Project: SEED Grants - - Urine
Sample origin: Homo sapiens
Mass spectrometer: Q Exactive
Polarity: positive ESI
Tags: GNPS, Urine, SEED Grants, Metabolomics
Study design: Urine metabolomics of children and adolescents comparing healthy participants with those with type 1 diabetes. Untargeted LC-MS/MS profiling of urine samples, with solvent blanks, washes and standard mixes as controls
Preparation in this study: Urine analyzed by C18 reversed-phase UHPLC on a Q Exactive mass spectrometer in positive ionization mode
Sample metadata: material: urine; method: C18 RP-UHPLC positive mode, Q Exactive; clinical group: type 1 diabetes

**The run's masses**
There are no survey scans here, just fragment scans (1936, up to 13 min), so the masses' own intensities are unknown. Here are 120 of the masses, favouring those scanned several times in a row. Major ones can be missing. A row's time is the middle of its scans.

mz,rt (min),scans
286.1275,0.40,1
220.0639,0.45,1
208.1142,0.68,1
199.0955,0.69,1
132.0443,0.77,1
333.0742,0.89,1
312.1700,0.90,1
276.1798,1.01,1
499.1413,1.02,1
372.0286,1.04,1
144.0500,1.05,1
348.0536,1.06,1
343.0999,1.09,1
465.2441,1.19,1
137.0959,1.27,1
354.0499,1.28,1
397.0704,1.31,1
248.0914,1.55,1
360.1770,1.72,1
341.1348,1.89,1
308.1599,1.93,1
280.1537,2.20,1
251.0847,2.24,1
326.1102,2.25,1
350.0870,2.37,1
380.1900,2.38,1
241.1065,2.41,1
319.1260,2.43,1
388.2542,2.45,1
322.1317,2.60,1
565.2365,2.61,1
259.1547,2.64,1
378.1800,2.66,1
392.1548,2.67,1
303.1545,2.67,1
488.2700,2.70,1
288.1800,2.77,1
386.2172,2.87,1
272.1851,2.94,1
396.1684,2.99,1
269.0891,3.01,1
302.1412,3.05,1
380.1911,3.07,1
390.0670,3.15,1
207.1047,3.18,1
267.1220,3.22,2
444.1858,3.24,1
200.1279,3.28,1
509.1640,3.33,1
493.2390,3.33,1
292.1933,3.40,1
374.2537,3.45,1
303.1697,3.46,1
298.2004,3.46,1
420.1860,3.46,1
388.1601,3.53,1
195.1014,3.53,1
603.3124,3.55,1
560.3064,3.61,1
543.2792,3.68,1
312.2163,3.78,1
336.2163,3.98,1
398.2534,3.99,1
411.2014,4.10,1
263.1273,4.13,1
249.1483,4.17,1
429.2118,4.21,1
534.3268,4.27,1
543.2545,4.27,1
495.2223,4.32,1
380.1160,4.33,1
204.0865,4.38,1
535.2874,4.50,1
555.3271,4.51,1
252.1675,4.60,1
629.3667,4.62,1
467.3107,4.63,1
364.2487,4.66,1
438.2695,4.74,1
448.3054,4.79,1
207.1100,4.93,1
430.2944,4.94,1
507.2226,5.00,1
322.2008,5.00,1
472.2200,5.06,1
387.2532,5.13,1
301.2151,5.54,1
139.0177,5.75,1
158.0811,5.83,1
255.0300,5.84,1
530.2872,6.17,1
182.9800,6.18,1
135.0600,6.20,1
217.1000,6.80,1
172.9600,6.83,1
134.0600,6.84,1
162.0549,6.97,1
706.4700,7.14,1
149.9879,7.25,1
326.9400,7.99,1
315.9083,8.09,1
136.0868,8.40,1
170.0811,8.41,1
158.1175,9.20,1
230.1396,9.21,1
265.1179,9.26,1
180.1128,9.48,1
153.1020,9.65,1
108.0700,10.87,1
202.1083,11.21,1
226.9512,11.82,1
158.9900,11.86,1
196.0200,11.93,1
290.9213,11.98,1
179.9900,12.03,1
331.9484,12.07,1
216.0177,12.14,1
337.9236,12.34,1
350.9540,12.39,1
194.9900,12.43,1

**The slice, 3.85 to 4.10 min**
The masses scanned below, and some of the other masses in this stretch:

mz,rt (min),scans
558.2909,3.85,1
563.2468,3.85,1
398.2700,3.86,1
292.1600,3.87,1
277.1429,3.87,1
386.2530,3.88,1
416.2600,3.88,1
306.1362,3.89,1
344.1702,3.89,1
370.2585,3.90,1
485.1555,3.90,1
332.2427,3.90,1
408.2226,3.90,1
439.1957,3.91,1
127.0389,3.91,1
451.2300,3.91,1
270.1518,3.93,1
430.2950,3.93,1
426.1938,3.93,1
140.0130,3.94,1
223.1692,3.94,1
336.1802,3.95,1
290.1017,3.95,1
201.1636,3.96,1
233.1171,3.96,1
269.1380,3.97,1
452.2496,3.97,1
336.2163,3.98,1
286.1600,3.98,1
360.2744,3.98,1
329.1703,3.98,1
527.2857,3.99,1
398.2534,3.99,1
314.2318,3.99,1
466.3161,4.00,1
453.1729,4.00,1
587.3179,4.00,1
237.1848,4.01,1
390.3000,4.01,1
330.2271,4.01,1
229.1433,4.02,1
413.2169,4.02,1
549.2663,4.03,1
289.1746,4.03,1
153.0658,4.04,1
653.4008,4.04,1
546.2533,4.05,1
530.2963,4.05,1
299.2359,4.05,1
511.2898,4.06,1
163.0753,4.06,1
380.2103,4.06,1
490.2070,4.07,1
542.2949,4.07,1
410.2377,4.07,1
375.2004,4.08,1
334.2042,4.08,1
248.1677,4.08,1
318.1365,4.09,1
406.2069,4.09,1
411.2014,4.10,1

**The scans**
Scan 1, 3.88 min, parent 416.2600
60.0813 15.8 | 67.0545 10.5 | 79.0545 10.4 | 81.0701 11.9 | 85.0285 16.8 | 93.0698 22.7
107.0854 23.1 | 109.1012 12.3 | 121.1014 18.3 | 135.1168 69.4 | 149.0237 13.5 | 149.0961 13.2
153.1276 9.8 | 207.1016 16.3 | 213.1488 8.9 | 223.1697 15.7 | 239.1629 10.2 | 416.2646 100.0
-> Low-mass fragments fit 153.1276 C10H17O+, 149.0961 C10H13O+, 135.1168 C10H15+, 121.1014 C9H13+, 109.1012 C8H13+, 107.0854 C8H11+, 93.0698 C7H9+, 85.0285 C4H5O2+, 81.0701 C6H9+, 79.0545 C6H7+, 67.0545 C5H7+, 60.0813 C3H10N+. Commonly read as 85.0285 (the acylcarnitine marker), though other structures fit. No confident formula. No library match.

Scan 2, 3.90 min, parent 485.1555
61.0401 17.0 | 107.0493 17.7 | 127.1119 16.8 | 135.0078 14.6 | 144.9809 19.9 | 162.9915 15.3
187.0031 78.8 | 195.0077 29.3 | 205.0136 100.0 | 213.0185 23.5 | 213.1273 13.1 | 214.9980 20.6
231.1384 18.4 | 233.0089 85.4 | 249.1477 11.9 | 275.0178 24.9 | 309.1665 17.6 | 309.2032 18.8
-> Low-mass fragments fit 127.1119 C8H15O+, 107.0493 C7H7O+. No confident formula. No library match.

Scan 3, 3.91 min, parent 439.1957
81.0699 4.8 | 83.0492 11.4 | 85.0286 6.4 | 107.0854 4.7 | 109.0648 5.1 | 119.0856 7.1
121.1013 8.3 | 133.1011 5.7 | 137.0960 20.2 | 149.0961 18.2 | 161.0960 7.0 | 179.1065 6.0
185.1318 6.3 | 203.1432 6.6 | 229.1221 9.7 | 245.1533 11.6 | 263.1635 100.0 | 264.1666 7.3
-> Mass differences fit C6H8O6 to 263.1635. Ranked ion formulas (unconfirmed): C22H31O9+ 0.85. Top candidate: [M+H]+ of C22H30O9. If C22H31O9+: fragment formulas: 263.1635 C16H23O3+, 245.1533 C16H21O2+, 229.1221 C15H17O2+, 203.1432 C14H19O+, 185.1318 C14H17+, 179.1065 C11H15O2+, 161.0960 C11H13O+, 149.0961 C10H13O+, 137.0960 C9H13O+, 133.1011 C10H13+, 121.1013 C9H13+, 119.0856 C9H11+, 109.0648 C7H9O+, 107.0854 C8H11+, 85.0286 C4H5O2+, 83.0492 C5H7O+, 81.0699 C6H9+. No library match.

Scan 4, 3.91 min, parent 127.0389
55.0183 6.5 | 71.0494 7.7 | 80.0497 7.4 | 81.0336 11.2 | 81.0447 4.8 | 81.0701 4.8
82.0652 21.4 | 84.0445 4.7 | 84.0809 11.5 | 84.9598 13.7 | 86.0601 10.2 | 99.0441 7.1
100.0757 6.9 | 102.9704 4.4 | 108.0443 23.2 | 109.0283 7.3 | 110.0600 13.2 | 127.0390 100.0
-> Mass differences fit H2O to 109.0283, CO to 99.0441, CH2O2 to 81.0336. Low-mass fragments fit 109.0283 C6H5O2+, 99.0441 C5H7O2+, 81.0447 C4H5N2+, 81.0336 C5H5O+, 71.0494 C4H7O+, 55.0183 C3H3O+. No confident formula. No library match.

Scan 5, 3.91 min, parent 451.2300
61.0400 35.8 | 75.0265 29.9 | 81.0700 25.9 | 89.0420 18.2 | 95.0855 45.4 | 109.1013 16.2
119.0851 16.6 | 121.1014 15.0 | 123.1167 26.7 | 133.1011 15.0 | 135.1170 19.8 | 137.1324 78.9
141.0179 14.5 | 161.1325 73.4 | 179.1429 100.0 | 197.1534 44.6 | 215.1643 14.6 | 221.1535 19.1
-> Low-mass fragments fit 161.1325 C12H17+, 137.1324 C10H17+, 135.1170 C10H15+, 133.1011 C10H13+, 123.1167 C9H15+, 121.1014 C9H13+, 119.0851 C9H11+, 109.1013 C8H13+, 95.0855 C7H11+, 81.0700 C6H9+. No confident formula. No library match.

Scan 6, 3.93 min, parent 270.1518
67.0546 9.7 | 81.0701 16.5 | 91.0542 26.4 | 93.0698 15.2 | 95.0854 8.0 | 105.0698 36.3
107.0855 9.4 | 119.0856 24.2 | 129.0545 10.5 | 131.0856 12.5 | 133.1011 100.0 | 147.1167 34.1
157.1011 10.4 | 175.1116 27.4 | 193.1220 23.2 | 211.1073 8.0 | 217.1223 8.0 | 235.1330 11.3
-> Tentative composition C14H24NO2S+. Another ion of the same compound would help confirm this.
Assigned peaks:
m/z 67.0546 C5H7+
m/z 81.0701 C6H9+
m/z 91.0542 C7H7+
m/z 93.0698 C7H9+
m/z 95.0854 C7H11+
m/z 105.0698 C8H9+
m/z 107.0855 C8H11+
m/z 119.0856 C9H11+
m/z 131.0856 C10H11+
m/z 133.1011 C10H13+
m/z 147.1167 C11H15+
m/z 157.1011 C12H13+
m/z 175.1116 C12H15O+
m/z 193.1220 C12H17O2+ loss of C2H7NS

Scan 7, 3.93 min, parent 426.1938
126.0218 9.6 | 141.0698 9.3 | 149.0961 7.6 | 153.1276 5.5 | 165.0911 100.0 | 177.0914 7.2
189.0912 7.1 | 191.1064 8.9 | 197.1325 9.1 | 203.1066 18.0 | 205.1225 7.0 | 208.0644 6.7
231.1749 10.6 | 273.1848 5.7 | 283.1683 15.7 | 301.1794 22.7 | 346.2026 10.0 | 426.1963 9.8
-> Likely formula C21H31NO6S ([M+H]+, ion C21H32NO6S+).
Assigned peaks:
m/z 126.0218 C2H8NO3S+
m/z 141.0698 C11H9+
m/z 149.0961 C10H13O+
m/z 153.1276 C10H17O+
m/z 165.0911 C10H13O2+
m/z 177.0914 C11H13O2+
m/z 189.0912 C12H13O2+
m/z 191.1064 C12H15O2+
m/z 197.1325 C15H17+
m/z 203.1066 C13H15O2+
m/z 205.1225 C13H17O2+
m/z 208.0644 C7H14NO4S+
m/z 231.1749 C16H23O+
m/z 273.1848 C18H25O2+
m/z 283.1683 C19H23O2+
m/z 301.1794 C19H25O3+
m/z 346.2026 C20H28NO4+ loss of CH4O2S
m/z 426.1963 precursor

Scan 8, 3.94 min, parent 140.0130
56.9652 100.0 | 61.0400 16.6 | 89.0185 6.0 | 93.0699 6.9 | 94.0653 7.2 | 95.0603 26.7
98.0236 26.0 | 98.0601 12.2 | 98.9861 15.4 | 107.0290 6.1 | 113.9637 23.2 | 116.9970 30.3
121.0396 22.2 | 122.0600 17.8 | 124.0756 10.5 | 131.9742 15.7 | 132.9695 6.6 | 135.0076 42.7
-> No confident formula. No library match.

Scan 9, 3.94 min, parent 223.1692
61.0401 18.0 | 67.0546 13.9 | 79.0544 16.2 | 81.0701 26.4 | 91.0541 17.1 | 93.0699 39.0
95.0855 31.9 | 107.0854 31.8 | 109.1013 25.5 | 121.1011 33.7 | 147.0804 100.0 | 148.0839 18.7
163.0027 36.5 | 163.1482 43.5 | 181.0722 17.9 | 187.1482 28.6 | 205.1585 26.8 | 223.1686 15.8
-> Likely formula C14H22O2 ([M+H]+, ion C14H23O2+).
Assigned peaks:
m/z 67.0546 C5H7+
m/z 79.0544 C6H7+
m/z 81.0701 C6H9+
m/z 91.0541 C7H7+
m/z 93.0699 C7H9+
m/z 95.0855 C7H11+
m/z 107.0854 C8H11+
m/z 109.1013 C8H13+
m/z 121.1011 C9H13+
m/z 163.1482 C12H19+ loss of C2H4O2
m/z 187.1482 C14H19+ loss of 2 H2O
m/z 205.1585 C14H21O+ loss of H2O
m/z 223.1686 precursor

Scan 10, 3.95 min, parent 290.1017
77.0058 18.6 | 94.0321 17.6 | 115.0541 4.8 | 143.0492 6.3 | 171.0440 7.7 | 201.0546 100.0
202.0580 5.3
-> Tentative composition C15H16NO5+.
Assigned peaks:
m/z 115.0541 C9H7+
m/z 143.0492 C10H7O+
m/z 171.0440 C11H7O2+
m/z 201.0546 C12H9O3+ loss of C3H7NO2

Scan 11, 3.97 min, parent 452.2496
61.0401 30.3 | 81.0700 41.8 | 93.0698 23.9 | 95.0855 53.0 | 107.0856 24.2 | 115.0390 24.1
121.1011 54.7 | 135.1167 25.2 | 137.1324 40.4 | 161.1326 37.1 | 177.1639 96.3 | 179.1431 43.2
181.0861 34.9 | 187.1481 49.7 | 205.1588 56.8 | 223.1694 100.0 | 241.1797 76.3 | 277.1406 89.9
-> Likely formula C20H34O10 ([M+NH4]+, ion C20H38NO10+). This scan alone may not settle the call.
Assigned peaks:
m/z 81.0700 C6H9+
m/z 93.0698 C7H9+
m/z 95.0855 C7H11+
m/z 107.0856 C8H11+
m/z 115.0390 C5H7O3+
m/z 121.1011 C9H13+
m/z 135.1167 C10H15+
m/z 137.1324 C10H17+
m/z 161.1326 C12H17+
m/z 177.1639 C13H21+
m/z 179.1431 C12H19O+
m/z 181.0861 C10H13O3+
m/z 187.1481 C14H19+
m/z 205.1588 C14H21O+
m/z 223.1694 C14H23O2+
m/z 241.1797 C14H25O3+

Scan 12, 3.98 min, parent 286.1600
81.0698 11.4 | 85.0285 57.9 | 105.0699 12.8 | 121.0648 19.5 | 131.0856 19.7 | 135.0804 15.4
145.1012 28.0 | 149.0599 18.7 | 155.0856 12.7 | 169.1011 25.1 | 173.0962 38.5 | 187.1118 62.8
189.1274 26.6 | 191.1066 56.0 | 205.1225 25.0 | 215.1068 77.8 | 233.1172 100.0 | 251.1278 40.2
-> Low-mass fragments fit 155.0856 C12H11+, 135.0804 C9H11O+, 121.0648 C8H9O+, 105.0699 C8H9+, 85.0285 C4H5O2+, 81.0698 C6H9+. No confident formula. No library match.

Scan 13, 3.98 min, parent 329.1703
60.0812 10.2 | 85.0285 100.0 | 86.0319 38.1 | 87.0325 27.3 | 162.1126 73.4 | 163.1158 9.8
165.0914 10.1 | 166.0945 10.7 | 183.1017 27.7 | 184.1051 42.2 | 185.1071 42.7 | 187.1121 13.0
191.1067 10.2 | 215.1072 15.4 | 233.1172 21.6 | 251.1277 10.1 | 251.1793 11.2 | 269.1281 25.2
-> Low-mass fragments fit 165.0914 C10H13O2+, 162.1126 C7H16NO3+, 85.0285 C4H5O2+, 60.0812 C3H10N+. Commonly read as 85.0285 (the acylcarnitine marker), though other structures fit. Ranked ion formulas (unconfirmed): C15H25N2O6+ 0.14. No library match.

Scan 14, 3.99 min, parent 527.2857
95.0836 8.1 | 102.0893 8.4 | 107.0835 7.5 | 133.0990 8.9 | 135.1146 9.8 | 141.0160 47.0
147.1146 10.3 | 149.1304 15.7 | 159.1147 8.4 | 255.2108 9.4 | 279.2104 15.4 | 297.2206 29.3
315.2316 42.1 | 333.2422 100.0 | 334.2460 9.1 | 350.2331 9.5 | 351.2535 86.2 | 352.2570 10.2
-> Tentative composition C27H43O10+. This scan alone may not settle the call.
Assigned peaks:
m/z 255.2108 C19H27+
m/z 279.2104 C21H27+
m/z 297.2206 C21H29O+
m/z 315.2316 C21H31O2+
m/z 333.2422 C21H33O3+
m/z 351.2535 C21H35O4+

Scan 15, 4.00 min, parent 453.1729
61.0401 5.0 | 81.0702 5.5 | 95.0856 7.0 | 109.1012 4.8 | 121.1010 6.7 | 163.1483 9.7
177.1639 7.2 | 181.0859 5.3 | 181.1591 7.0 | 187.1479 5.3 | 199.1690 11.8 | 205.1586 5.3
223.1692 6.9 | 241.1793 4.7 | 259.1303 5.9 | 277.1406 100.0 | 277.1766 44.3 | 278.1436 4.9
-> Tentative composition C22H29O10+. This scan alone may not settle the call. Some main peaks are unassigned, so the spectrum may be mixed.

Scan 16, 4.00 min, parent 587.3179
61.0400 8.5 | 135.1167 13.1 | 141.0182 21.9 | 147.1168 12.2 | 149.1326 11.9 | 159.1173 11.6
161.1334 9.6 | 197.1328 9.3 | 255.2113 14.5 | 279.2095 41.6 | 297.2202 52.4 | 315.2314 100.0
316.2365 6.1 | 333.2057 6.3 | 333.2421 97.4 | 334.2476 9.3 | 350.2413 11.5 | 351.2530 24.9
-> Low-mass fragments fit 159.1173 C12H15+, 149.1326 C11H17+, 147.1168 C11H15+, 135.1167 C10H15+. Ranked ion formulas (unconfirmed): C31H48NaO9+ 0.17; C28H47N2O11+ 0.13. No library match.

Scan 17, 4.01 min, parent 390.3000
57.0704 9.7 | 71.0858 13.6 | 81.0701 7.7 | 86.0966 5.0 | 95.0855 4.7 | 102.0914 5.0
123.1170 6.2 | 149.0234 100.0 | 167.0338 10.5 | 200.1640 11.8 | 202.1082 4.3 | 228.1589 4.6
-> Tentative composition C24H40NO3+.
Assigned peaks:
m/z 57.0704 C4H9+
m/z 71.0858 C5H11+
m/z 81.0701 C6H9+
m/z 86.0966 C5H12N+
m/z 95.0855 C7H11+
m/z 102.0914 C5H12NO+
m/z 123.1170 C9H15+
m/z 149.0234 C8H5O3+
m/z 200.1640 C11H22NO2+
m/z 228.1589 C12H22NO3+

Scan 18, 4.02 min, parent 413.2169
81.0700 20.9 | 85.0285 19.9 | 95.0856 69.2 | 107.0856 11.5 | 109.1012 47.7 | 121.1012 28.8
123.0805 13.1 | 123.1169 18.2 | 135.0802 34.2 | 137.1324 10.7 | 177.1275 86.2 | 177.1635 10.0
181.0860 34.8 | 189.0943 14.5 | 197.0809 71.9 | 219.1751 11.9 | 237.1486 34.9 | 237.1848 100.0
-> Likely formula C21H32O8 ([M+H]+, ion C21H33O8+).
Assigned peaks:
m/z 81.0700 C6H9+
m/z 85.0285 C4H5O2+
m/z 95.0856 C7H11+
m/z 107.0856 C8H11+
m/z 109.1012 C8H13+
m/z 121.1012 C9H13+
m/z 123.0805 C8H11O+
m/z 123.1169 C9H15+
m/z 135.0802 C9H11O+
m/z 137.1324 C10H17+
m/z 177.1275 C12H17O+
m/z 177.1635 C13H21+
m/z 181.0860 C10H13O3+
m/z 197.0809 C10H13O4+
m/z 219.1751 C15H23O+
m/z 237.1486 C14H21O3+
m/z 237.1848 C15H25O2+

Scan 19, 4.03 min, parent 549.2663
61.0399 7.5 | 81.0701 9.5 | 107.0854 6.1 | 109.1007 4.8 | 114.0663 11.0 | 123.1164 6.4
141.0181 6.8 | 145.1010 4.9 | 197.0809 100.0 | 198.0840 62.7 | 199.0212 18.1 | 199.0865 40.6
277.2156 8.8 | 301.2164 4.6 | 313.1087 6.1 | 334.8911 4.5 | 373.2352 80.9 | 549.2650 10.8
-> Likely formula C27H42O10 ([M+Na]+, ion C27H42NaO10+). This scan alone may not settle the call.
Assigned peaks:
m/z 81.0701 C6H9+
m/z 107.0854 C8H11+
m/z 109.1007 C8H13+
m/z 123.1164 C9H15+
m/z 141.0181 C6H5O4+
m/z 145.1010 C11H13+
m/z 197.0809 C10H13O4+
m/z 199.0212 C6H8NaO6+
m/z 277.2156 C18H29O2+
m/z 301.2164 C20H29O2+
m/z 373.2352 C21H34NaO4+
m/z 549.2650 precursor

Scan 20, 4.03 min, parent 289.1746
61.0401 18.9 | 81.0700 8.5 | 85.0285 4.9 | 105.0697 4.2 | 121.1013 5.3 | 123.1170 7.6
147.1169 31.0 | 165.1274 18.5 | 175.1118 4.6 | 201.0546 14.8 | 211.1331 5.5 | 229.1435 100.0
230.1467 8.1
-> Low-mass fragments fit 147.1169 C11H15+, 123.1170 C9H15+, 121.1013 C9H13+, 81.0700 C6H9+. Ranked ion formulas (unconfirmed): C13H25N2O5+ 0.14. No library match.

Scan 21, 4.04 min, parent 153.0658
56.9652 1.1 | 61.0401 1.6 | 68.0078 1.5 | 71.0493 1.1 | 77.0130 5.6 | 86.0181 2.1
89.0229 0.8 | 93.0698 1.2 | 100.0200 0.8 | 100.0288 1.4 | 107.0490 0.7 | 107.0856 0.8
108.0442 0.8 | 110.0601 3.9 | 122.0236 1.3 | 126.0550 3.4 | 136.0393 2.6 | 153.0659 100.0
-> [M+H]+ of C7H8N2O2, probably N1-Methyl-2-pyridone-5-carboxamide, Cn1cc(C(N)=O)ccc1=O.
Structure candidates for C7H8N2O2 [M+H]+, most likely first:
N1-Methyl-2-pyridone-5-carboxamide, Cn1cc(C(N)=O)ccc1=O: 86%
none of these: 14%
Assigned peaks:
m/z 71.0493 C4H7O+ loss of C3H2N2O
m/z 77.0130 C4HN2+ loss of C3H8O2
m/z 108.0442 C6H6NO+ loss of CH3NO
m/z 110.0601 C6H8NO+ loss of HNCO
m/z 122.0236 C6H4NO2+ loss of CH5N
m/z 126.0550 C6H8NO2+ loss of HCN
m/z 136.0393 C7H6NO2+ loss of NH3
m/z 153.0659 precursor

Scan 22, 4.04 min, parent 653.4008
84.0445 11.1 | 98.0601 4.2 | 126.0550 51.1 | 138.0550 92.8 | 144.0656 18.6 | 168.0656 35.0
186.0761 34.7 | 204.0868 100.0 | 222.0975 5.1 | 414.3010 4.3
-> [M+H]+ of C34H56N2O10; a weak lead is CC(=O)NC1C(OC2CCC3(C)C(C2)CC(O)C2C3CCC3(C)C(C(C)CCC(=O)NCC(=O)O)CCC23)OC(CO)C(O)C1O or something close to it.
Assigned peaks:
m/z 84.0445 C4H6NO+
m/z 98.0601 C5H8NO+
m/z 126.0550 C6H8NO2+
m/z 138.0550 C7H8NO2+
m/z 144.0656 C6H10NO3+
m/z 168.0656 C8H10NO3+
m/z 186.0761 C8H12NO4+
m/z 204.0868 C8H14NO5+
m/z 222.0975 C8H16NO6+
m/z 414.3010 C26H40NO3+

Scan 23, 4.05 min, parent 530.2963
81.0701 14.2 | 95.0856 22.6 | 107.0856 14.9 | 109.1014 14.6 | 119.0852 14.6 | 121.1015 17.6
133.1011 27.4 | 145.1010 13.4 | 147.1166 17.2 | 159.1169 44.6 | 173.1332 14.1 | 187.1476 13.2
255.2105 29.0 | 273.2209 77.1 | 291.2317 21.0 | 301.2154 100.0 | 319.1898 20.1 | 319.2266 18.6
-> Likely formula C26H40O10 ([M+NH4]+, ion C26H44NO10+). This scan alone may not settle the call.
Assigned peaks:
m/z 81.0701 C6H9+
m/z 95.0856 C7H11+
m/z 107.0856 C8H11+
m/z 109.1014 C8H13+
m/z 119.0852 C9H11+
m/z 121.1015 C9H13+
m/z 133.1011 C10H13+
m/z 145.1010 C11H13+
m/z 147.1166 C11H15+
m/z 159.1169 C12H15+
m/z 173.1332 C13H17+
m/z 187.1476 C14H19+
m/z 255.2105 C19H27+
m/z 273.2209 C19H29O+
m/z 291.2317 C19H31O2+
m/z 301.2154 C20H29O2+
m/z 319.1898 C19H27O4+
m/z 319.2266 C20H31O3+

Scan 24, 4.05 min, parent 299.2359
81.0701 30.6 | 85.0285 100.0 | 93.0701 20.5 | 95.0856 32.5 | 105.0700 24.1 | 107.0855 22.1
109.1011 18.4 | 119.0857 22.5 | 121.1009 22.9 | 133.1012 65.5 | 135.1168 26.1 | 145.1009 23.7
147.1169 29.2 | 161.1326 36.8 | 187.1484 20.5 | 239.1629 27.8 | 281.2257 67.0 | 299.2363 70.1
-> Tentatively pregnenolone, CC(=O)C1CCC2C3CC=C4CC(O)CCC4(C)C3CCC12C (C21H32O2, [M+H-H2O]+).
Structure candidates, most likely first:
pregnenolone, CC(=O)C1CCC2C3CC=C4CC(O)CCC4(C)C3CCC12C as [M+H-H2O]+: 65%
CC(=O)C1CCC2C3C=CC4=CCCCC4(C)C3CCC12C as [M+H]+: 16%
none of these: 19%
Assigned peaks:
m/z 81.0701 C6H9+
m/z 93.0701 C7H9+
m/z 95.0856 C7H11+
m/z 105.0700 C8H9+
m/z 107.0855 C8H11+
m/z 109.1011 C8H13+
m/z 119.0857 C9H11+
m/z 121.1009 C9H13+
m/z 133.1012 C10H13+
m/z 135.1168 C10H15+
m/z 145.1009 C11H13+
m/z 147.1169 C11H15+
m/z 161.1326 C12H17+
m/z 187.1484 C14H19+
m/z 281.2257 C21H29+ loss of H2O
m/z 299.2363 precursor

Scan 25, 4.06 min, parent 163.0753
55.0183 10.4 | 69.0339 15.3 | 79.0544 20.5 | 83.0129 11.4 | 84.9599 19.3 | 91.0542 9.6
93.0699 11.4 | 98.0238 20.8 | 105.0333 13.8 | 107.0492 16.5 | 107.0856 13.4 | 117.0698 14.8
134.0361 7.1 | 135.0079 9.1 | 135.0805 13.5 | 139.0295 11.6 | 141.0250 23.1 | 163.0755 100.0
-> Mass differences fit CO to 135.0805, CH2O2 to 117.0698. Low-mass fragments fit 135.0805 C9H11O+, 117.0698 C9H9+, 107.0856 C8H11+, 107.0492 C7H7O+, 93.0699 C7H9+, 91.0542 C7H7+, 83.0129 C4H3O2+, 79.0544 C6H7+, 69.0339 C4H5O+, 55.0183 C3H3O+. Commonly read as 91.0542 (benzyl or tropylium), though other structures fit. No confident formula. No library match.

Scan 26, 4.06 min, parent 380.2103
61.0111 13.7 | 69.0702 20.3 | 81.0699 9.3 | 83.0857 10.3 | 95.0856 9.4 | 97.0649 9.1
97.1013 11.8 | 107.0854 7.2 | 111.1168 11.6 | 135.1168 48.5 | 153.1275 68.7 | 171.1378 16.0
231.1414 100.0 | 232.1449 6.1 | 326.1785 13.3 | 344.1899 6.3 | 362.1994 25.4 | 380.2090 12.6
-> Tentative composition C17H34NO6S+.
Assigned peaks:
m/z 61.0111 C2H5S+
m/z 69.0702 C5H9+
m/z 81.0699 C6H9+
m/z 83.0857 C6H11+
m/z 95.0856 C7H11+
m/z 97.0649 C6H9O+
m/z 97.1013 C7H13+
m/z 107.0854 C8H11+
m/z 111.1168 C8H15+
m/z 135.1168 C10H15+
m/z 153.1275 C10H17O+
m/z 171.1378 C10H19O2+
m/z 231.1414 C12H23O2S+
m/z 326.1785 C17H28NO3S+ loss of 3 H2O
m/z 344.1899 C17H30NO4S+ loss of 2 H2O
m/z 362.1994 C17H32NO5S+ loss of H2O
m/z 380.2090 precursor

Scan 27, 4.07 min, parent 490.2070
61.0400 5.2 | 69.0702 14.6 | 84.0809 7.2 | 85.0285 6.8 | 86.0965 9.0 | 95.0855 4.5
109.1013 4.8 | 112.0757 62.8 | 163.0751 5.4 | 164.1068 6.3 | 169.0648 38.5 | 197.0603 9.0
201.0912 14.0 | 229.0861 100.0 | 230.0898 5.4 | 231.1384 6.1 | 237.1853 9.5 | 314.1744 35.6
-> Likely formula C25H31NO9 ([M+H]+, ion C25H32NO9+).
Structure candidates for C25H31NO9 [M+H]+, most likely first:
COc1cc(C=CC=CC=CC(=O)N2CCCCC2)ccc1OC1OC(C(=O)O)C(O)C(O)C1O (in silico): 15%
none of these: 85%
Assigned peaks:
m/z 69.0702 C5H9+
m/z 84.0809 C5H10N+
m/z 85.0285 C4H5O2+
m/z 86.0965 C5H12N+
m/z 95.0855 C7H11+
m/z 109.1013 C8H13+
m/z 112.0757 C6H10NO+
m/z 163.0751 C10H11O2+
m/z 164.1068 C10H14NO+
m/z 169.0648 C12H9O+
m/z 197.0603 C13H9O2+
m/z 201.0912 C13H13O2+
m/z 229.0861 C14H13O3+
m/z 231.1384 C15H19O2+
m/z 237.1853 C15H25O2+
m/z 314.1744 C19H24NO3+

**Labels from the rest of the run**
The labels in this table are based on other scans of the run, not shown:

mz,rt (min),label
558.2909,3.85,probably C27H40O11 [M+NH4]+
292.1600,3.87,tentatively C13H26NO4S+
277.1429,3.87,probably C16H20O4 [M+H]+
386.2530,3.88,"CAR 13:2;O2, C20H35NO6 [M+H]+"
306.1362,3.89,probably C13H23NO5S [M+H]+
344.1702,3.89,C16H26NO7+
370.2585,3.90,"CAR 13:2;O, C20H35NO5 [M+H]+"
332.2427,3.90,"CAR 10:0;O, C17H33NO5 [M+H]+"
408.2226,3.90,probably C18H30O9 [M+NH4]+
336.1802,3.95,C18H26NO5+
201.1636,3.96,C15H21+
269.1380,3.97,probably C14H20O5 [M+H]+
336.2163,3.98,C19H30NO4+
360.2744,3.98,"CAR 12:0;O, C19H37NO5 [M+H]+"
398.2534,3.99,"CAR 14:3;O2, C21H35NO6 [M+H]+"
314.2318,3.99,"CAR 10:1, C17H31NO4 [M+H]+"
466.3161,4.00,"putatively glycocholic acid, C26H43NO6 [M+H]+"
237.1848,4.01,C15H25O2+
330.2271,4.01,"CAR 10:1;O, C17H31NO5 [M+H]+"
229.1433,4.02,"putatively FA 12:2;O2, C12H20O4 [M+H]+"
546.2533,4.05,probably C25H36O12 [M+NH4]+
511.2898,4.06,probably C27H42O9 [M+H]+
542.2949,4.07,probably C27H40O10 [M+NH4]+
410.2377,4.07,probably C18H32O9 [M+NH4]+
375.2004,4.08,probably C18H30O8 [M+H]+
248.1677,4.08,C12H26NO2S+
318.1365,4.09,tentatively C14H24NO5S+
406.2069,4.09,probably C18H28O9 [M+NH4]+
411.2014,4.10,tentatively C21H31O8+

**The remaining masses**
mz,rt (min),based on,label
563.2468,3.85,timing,probably [M+Na]+ of the molecule that gives 558.2909 (C27H40O11)
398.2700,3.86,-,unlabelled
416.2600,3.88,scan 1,unlabelled
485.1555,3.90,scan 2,unlabelled
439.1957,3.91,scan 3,unlabelled
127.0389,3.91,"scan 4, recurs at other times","unlabelled (perhaps background, or a peak's tail)"
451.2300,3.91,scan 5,unlabelled
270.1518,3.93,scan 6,tentatively C14H24NO2S+
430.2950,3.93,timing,probably [M+H-2H2O]+ of the molecule that gives 466.3161 (putatively glycocholic acid)
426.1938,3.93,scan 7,probably C21H31NO6S [M+H]+
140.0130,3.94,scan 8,unlabelled
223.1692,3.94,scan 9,probably C14H22O2 [M+H]+
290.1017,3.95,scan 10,tentatively C15H16NO5+
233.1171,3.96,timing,probably [M+H-2H2O]+ of the molecule that gives 269.1380 (C14H20O5)
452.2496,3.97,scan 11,probably C20H34O10 [M+NH4]+
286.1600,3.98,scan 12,unlabelled
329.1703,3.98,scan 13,unlabelled
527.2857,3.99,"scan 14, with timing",probably [M+H]+ of the molecule that gives 549.2663 (C27H42O10)
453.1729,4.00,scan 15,tentatively C22H29O10+ (the spectrum may be mixed)
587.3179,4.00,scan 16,unlabelled
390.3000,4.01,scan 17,tentatively C24H40NO3+
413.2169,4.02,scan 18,probably C21H32O8 [M+H]+
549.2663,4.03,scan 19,probably C27H42O10 [M+Na]+
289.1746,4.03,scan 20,unlabelled
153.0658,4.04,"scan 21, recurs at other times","likely N1-Methyl-2-pyridone-5-carboxamide, C7H8N2O2 [M+H]+ (perhaps background, or a peak's tail)"
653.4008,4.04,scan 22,"tentatively CC(=O)NC1C(OC2CCC3(C)C(C2)CC(O)C2C3CCC3(C)C(C(C)CCC(=O)NCC(=O)O)CCC23)OC(CO)C(O)C1O or an isomer, C34H56N2O10 [M+H]+"
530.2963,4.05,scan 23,probably C26H40O10 [M+NH4]+
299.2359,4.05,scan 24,"tentatively pregnenolone, C21H32O2 [M+H-H2O]+"
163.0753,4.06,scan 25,unlabelled
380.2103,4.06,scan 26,tentatively C17H34NO6S+
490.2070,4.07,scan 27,probably C25H31NO9 [M+H]+
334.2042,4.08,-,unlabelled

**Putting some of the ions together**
- At 3.85 min, 2 masses probably come from one molecule, C27H40O11: 558.2909 [M+NH4]+ and 563.2468 [M+Na]+.
- At 3.97 min, 2 masses probably come from one molecule, C14H20O5: 269.1380 [M+H]+ and 233.1171 [M+H-2H2O]+.
- At 4.00 min, 2 masses probably come from one molecule, putatively glycocholic acid (C26H43NO6): 466.3161 [M+H]+ and 430.2950 [M+H-2H2O]+.
- At 4.03 min, 2 masses probably come from one molecule, C27H42O10: 549.2663 [M+Na]+ and 527.2857 [M+H]+.